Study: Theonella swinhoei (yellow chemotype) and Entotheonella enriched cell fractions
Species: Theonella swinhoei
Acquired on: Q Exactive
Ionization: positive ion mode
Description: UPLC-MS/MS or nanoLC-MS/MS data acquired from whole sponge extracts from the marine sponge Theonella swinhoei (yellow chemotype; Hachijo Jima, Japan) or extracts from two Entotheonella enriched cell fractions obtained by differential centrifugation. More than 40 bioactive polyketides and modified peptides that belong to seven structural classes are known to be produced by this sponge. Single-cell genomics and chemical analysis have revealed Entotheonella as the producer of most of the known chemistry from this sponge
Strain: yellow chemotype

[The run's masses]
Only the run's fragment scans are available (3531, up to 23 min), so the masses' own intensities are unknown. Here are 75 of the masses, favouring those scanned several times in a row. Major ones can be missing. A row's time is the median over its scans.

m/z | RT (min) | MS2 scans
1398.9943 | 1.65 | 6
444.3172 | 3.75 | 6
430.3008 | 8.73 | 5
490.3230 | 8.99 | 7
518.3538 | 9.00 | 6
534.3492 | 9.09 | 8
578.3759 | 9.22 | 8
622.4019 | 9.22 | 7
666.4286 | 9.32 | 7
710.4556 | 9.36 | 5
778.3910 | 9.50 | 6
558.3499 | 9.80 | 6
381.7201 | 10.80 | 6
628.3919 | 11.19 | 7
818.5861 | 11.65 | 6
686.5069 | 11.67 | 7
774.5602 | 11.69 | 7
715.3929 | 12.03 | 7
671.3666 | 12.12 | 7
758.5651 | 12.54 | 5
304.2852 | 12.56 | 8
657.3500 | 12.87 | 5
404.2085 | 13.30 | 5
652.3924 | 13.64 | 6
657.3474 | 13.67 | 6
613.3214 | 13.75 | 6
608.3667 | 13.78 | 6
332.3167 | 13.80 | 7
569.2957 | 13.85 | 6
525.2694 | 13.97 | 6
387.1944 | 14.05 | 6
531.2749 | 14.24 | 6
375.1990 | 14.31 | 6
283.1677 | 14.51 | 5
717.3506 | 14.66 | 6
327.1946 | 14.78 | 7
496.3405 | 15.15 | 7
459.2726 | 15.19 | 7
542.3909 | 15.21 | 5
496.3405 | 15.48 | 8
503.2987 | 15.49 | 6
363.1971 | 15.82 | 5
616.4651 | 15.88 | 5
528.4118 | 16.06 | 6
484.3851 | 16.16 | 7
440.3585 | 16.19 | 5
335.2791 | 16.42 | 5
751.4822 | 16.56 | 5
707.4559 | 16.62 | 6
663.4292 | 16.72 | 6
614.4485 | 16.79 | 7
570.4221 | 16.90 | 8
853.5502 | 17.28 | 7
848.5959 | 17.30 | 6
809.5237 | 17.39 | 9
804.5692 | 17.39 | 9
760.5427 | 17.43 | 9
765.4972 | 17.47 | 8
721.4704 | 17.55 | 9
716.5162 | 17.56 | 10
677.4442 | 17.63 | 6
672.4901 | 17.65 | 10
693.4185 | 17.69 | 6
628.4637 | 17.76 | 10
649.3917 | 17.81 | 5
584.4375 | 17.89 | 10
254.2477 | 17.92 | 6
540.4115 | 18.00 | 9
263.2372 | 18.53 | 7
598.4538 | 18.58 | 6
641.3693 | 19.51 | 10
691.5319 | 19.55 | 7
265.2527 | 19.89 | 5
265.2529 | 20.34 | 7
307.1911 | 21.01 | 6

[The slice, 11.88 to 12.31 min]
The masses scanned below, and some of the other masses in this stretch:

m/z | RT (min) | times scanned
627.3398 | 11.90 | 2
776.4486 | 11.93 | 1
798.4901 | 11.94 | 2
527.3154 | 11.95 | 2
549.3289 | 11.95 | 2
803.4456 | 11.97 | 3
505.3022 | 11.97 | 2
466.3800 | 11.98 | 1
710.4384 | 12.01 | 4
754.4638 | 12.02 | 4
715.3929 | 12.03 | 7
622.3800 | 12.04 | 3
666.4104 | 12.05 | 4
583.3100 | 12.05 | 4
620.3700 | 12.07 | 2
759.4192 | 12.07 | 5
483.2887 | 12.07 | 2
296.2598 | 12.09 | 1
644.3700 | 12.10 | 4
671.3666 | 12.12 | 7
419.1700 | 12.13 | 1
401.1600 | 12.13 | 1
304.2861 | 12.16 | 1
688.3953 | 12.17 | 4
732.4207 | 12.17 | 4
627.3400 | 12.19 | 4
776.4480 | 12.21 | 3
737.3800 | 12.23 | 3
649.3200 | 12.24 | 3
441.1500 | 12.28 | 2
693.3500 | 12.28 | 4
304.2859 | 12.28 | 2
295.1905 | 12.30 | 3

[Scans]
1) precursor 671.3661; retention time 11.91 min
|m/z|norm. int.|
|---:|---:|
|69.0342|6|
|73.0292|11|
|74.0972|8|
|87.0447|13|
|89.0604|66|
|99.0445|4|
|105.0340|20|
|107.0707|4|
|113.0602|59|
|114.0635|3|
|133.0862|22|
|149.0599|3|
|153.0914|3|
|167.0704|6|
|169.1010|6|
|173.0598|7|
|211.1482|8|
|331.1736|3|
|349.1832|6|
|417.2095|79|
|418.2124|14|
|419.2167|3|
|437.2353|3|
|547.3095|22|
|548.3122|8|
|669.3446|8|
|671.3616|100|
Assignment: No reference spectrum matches. No confident formula. Low-mass fragments fit 113.0602 C6H9O2+, 107.0707 C4H11O3+, 89.0604 C4H9O2+, 87.0447 C4H7O2+, 74.0972 C4H12N+, 73.0292 C3H5O2+, 69.0342 C4H5O+. Commonly read as 89.0604 (polyethylene glycol unit), though other structures fit.

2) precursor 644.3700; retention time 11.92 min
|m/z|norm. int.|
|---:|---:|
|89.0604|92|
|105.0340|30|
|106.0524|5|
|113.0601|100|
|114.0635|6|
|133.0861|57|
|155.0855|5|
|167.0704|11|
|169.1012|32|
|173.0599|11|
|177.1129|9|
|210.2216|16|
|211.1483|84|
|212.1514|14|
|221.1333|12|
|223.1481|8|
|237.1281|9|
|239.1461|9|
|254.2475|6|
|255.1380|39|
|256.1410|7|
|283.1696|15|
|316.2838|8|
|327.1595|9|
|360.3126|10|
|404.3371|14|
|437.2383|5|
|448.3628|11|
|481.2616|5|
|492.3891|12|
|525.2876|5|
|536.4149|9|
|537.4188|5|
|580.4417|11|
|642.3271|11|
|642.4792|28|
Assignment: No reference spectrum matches. Candidate ion formulas, none certain: C29H60NO10P2+, score 0.34. Low-mass fragments fit 169.1012 C13H13+, 155.0855 C12H11+, 89.0604 C4H9O2+. Commonly read as 89.0604 (polyethylene glycol unit), though other structures fit.

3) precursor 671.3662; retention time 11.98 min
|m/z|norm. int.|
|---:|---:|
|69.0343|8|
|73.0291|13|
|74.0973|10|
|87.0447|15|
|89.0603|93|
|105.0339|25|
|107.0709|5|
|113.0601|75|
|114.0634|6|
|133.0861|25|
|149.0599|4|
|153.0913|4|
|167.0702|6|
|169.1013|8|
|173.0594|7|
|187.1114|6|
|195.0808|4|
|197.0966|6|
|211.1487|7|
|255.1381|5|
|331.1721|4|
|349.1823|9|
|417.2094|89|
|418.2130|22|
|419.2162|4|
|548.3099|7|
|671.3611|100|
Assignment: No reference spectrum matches. No confident formula. Low-mass fragments fit 169.1013 C13H13+, 107.0709 C4H11O3+, 89.0603 C4H9O2+, 87.0447 C4H7O2+, 74.0973 C4H12N+, 73.0291 C3H5O2+, 69.0343 C4H5O+. Commonly read as 89.0603 (polyethylene glycol unit), though other structures fit.

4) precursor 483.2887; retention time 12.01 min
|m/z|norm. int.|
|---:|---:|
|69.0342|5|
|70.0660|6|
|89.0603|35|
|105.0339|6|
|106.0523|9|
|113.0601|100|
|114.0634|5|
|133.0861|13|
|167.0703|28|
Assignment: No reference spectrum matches. Candidate ion formulas, none certain: C25H43N2O5S+, score 0.45. Low-mass fragments fit 89.0603 C4H9O2+, 70.0660 C4H8N+. Commonly read as 89.0603 (polyethylene glycol unit), though other structures fit.

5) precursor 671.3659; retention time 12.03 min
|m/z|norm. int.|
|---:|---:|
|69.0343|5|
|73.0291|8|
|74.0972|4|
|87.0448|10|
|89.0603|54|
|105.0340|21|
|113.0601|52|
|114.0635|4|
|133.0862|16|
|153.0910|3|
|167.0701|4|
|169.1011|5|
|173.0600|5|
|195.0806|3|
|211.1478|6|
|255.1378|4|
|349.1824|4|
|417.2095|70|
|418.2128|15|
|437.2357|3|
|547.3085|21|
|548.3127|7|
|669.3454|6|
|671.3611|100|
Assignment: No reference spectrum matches. No confident formula. Low-mass fragments fit 169.1011 C13H13+, 89.0603 C4H9O2+, 87.0448 C4H7O2+, 74.0972 C4H12N+, 73.0291 C3H5O2+, 69.0343 C4H5O+. Commonly read as 89.0603 (polyethylene glycol unit), though other structures fit.

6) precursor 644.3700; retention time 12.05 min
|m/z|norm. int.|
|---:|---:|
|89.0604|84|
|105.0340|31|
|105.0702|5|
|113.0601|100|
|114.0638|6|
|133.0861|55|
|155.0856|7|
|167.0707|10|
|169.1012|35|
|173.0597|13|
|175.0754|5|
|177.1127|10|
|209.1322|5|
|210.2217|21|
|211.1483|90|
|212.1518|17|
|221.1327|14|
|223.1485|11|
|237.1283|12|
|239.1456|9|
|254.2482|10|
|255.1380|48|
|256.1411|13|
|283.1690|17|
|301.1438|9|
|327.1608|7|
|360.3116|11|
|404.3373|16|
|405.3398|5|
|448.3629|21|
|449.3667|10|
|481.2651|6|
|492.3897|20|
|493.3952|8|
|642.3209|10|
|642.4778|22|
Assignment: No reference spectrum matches. No confident formula. Low-mass fragments fit 169.1012 C13H13+, 155.0856 C12H11+, 113.0601 C6H9O2+, 89.0604 C4H9O2+. Commonly read as 89.0604 (polyethylene glycol unit), though other structures fit.

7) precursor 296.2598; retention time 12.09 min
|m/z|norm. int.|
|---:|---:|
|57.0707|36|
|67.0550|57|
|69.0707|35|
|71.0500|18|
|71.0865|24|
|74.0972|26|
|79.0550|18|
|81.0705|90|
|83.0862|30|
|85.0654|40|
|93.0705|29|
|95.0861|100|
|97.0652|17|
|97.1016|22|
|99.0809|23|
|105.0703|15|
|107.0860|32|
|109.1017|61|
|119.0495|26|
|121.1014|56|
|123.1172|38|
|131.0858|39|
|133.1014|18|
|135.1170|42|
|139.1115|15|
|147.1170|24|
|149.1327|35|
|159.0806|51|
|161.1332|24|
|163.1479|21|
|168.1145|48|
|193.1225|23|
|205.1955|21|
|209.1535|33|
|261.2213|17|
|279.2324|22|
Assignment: Ion formula C18H34NO2+; adduct and structure open. (p = 1.00).
Peak assignments:
- 279.2324 C18H31O2+ (NH3 lost)
- 261.2213 C18H29O+ (H2O + NH3 lost)
- 209.1535 C13H21O2+ (C5H13N lost)
- 205.1955 C15H25+ (C3H9NO2 lost)
- 163.1479 C12H19+
- 161.1332 C12H17+
- 149.1327 C11H17+
- 147.1170 C11H15+
- 139.1115 C9H15O+
- 135.1170 C10H15+
- 131.0858 C10H11+
- 123.1172 C9H15+
- 121.1014 C9H13+
- 119.0495 C8H7O+
- 109.1017 C8H13+
- 107.0860 C8H11+
- 105.0703 C8H9+
- 99.0809 C6H11O+
- 97.1016 C7H13+
- 97.0652 C6H9O+
- 95.0861 C7H11+
- 93.0705 C7H9+
- 85.0654 C5H9O+
- 83.0862 C6H11+
- 81.0705 C6H9+
- 79.0550 C6H7+
- 71.0865 C5H11+
- 71.0500 C4H7O+
- 69.0707 C5H9+
- 67.0550 C5H7+
- 57.0707 C4H9+

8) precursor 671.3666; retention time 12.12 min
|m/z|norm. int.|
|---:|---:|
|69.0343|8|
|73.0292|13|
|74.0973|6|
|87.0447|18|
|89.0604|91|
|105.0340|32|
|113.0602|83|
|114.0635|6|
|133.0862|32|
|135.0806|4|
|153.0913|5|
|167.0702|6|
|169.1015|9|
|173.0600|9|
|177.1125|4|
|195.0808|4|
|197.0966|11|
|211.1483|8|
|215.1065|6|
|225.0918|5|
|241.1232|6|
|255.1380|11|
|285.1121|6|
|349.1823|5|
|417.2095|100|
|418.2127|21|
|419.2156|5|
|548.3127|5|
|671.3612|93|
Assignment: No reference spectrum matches. No confident formula. Low-mass fragments fit 169.1015 C13H13+, 113.0602 C6H9O2+, 89.0604 C4H9O2+, 87.0447 C4H7O2+, 74.0973 C4H12N+, 73.0292 C3H5O2+, 69.0343 C4H5O+. Commonly read as 89.0604 (polyethylene glycol unit), though other structures fit.

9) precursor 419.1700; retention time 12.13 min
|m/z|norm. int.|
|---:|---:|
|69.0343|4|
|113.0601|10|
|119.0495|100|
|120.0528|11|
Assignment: Ion formula C22H27O8+; adduct and structure open. (p = 0.96). Class: Benzene and substituted derivatives.
Structure candidates for C22H26O8 [M+H]+, most likely first:
- Cc1ccc(C(=O)OCC(O)C(O)C(O)C(O)COC(=O)c2ccc(C)cc2)cc1 (in silico) (0.14)
- something else (0.86)
Peak assignments:
- 119.0495 C8H7O+
- 113.0601 C6H9O2+
- 69.0343 C4H5O+

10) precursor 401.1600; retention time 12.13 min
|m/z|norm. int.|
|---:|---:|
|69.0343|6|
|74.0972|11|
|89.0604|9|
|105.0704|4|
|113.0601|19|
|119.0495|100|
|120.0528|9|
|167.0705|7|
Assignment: Likely formula C22H24O7 ([M+H]+, ion C22H25O7+). (p = 0.91). Class: Benzene and substituted derivatives.
Peak assignments:
- 167.0705 C9H11O3+
- 119.0495 C8H7O+
- 113.0601 C6H9O2+
- 105.0704 C8H9+
- 89.0604 C4H9O2+
- 69.0343 C4H5O+

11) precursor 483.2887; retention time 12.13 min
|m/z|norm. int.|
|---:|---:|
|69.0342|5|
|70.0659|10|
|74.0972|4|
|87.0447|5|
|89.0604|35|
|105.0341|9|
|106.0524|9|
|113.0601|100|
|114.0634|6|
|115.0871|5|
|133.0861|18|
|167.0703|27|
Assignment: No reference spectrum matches. Candidate ion formulas, none certain: C25H43N2O5S+, score 0.35. Low-mass fragments fit 113.0601 C6H9O2+, 89.0604 C4H9O2+, 87.0447 C4H7O2+, 70.0659 C4H8N+, 69.0342 C4H5O+. Commonly read as 89.0604 (polyethylene glycol unit), though other structures fit.

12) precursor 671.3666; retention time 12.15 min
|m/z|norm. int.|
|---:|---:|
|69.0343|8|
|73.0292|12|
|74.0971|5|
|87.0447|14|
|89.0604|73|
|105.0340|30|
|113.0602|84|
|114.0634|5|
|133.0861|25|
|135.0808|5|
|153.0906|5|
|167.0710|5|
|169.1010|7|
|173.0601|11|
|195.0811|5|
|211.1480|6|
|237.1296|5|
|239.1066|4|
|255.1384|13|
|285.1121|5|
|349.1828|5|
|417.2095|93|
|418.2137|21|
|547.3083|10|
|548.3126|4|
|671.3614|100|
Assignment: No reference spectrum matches. No confident formula. Low-mass fragments fit 169.1010 C13H13+, 113.0602 C6H9O2+, 89.0604 C4H9O2+, 87.0447 C4H7O2+, 74.0971 C4H12N+, 73.0292 C3H5O2+, 69.0343 C4H5O+. Commonly read as 89.0604 (polyethylene glycol unit), though other structures fit.

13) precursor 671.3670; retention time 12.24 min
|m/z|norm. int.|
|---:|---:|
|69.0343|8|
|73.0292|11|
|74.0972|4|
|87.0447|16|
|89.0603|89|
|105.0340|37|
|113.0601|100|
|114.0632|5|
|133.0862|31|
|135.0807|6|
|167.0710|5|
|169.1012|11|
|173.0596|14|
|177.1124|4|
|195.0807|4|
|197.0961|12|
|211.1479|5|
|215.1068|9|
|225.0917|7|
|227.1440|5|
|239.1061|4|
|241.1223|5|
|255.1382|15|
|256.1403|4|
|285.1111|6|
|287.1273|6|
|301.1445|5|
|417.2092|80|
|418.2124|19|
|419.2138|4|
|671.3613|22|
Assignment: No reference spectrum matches. No confident formula. Low-mass fragments fit 169.1012 C13H13+, 89.0603 C4H9O2+, 87.0447 C4H7O2+, 73.0292 C3H5O2+, 69.0343 C4H5O+. Commonly read as 89.0603 (polyethylene glycol unit), though other structures fit.

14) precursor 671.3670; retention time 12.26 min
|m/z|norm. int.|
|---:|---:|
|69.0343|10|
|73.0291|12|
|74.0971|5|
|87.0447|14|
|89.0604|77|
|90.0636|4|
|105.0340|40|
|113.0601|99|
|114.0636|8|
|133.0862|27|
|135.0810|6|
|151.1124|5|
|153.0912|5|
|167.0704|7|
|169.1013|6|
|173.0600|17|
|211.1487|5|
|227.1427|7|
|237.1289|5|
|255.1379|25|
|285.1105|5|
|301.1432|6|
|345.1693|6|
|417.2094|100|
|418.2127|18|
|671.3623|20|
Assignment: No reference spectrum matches. No confident formula. Low-mass fragments fit 169.1013 C13H13+, 151.1124 C10H15O+, 135.0810 C9H11O+, 89.0604 C4H9O2+, 87.0447 C4H7O2+, 74.0971 C4H12N+, 73.0291 C3H5O2+, 69.0343 C4H5O+. Commonly read as 89.0604 (polyethylene glycol unit), though other structures fit.

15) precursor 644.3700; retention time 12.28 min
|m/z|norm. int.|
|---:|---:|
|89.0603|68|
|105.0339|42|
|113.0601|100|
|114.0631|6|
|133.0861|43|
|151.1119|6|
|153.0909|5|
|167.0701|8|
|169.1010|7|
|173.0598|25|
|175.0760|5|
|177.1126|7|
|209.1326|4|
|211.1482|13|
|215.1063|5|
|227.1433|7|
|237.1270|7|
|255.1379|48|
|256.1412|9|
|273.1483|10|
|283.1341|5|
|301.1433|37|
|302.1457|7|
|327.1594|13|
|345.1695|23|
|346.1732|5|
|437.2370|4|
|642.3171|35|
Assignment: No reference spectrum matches. Candidate ion formulas, none certain: C29H60NO10P2+, score 0.55. Top candidate: [M+H]+ of C29H59NO10P2. Under C29H60NO10P2+: assigned ions: 283.1341 C18H19O3+, 237.1270 C10H22O4P+, 227.1433 C16H19O+, 215.1063 C7H20O5P+, 211.1482 C16H19+, 209.1326 C16H17+, 177.1126 C8H17O4+, 175.0760 C11H11O2+, 173.0598 C11H9O2+, 169.1010 C13H13+, 167.0701 C9H11O3+, 153.0909 C9H13O2+, 151.1119 C10H15O+, 113.0601 C6H9O2+, 105.0339 C7H5O+, 89.0603 C4H9O2+.

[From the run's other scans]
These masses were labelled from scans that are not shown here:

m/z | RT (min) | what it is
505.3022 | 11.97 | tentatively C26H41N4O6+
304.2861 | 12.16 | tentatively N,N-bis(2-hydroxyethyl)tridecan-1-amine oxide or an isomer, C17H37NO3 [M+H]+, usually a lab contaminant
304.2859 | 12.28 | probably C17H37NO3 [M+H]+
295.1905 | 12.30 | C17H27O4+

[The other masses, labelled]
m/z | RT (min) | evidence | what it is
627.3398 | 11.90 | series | probably an ethoxylated polymer, one of a series with steps of C2H4O
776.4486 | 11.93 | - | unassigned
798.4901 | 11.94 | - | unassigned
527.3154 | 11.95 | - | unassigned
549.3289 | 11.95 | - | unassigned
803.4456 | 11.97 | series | probably an ethoxylated polymer, one of a series with steps of C2H4O
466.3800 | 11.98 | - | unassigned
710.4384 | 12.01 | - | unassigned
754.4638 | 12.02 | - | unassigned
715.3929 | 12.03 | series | probably an ethoxylated polymer, one of a series with steps of C2H4O
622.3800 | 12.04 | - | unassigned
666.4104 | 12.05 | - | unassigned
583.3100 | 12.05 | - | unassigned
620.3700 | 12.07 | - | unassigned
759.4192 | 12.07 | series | probably an ethoxylated polymer, one of a series with steps of C2H4O
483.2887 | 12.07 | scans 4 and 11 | unassigned
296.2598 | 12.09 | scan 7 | C18H34NO2+
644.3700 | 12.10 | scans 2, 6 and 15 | unassigned
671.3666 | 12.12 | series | probably an ethoxylated polymer, one of a series with steps of C2H4O
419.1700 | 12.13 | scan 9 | C22H27O8+
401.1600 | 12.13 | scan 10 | probably C22H24O7 [M+H]+
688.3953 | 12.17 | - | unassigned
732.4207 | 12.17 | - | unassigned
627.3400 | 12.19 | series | probably an ethoxylated polymer, one of a series with steps of C2H4O
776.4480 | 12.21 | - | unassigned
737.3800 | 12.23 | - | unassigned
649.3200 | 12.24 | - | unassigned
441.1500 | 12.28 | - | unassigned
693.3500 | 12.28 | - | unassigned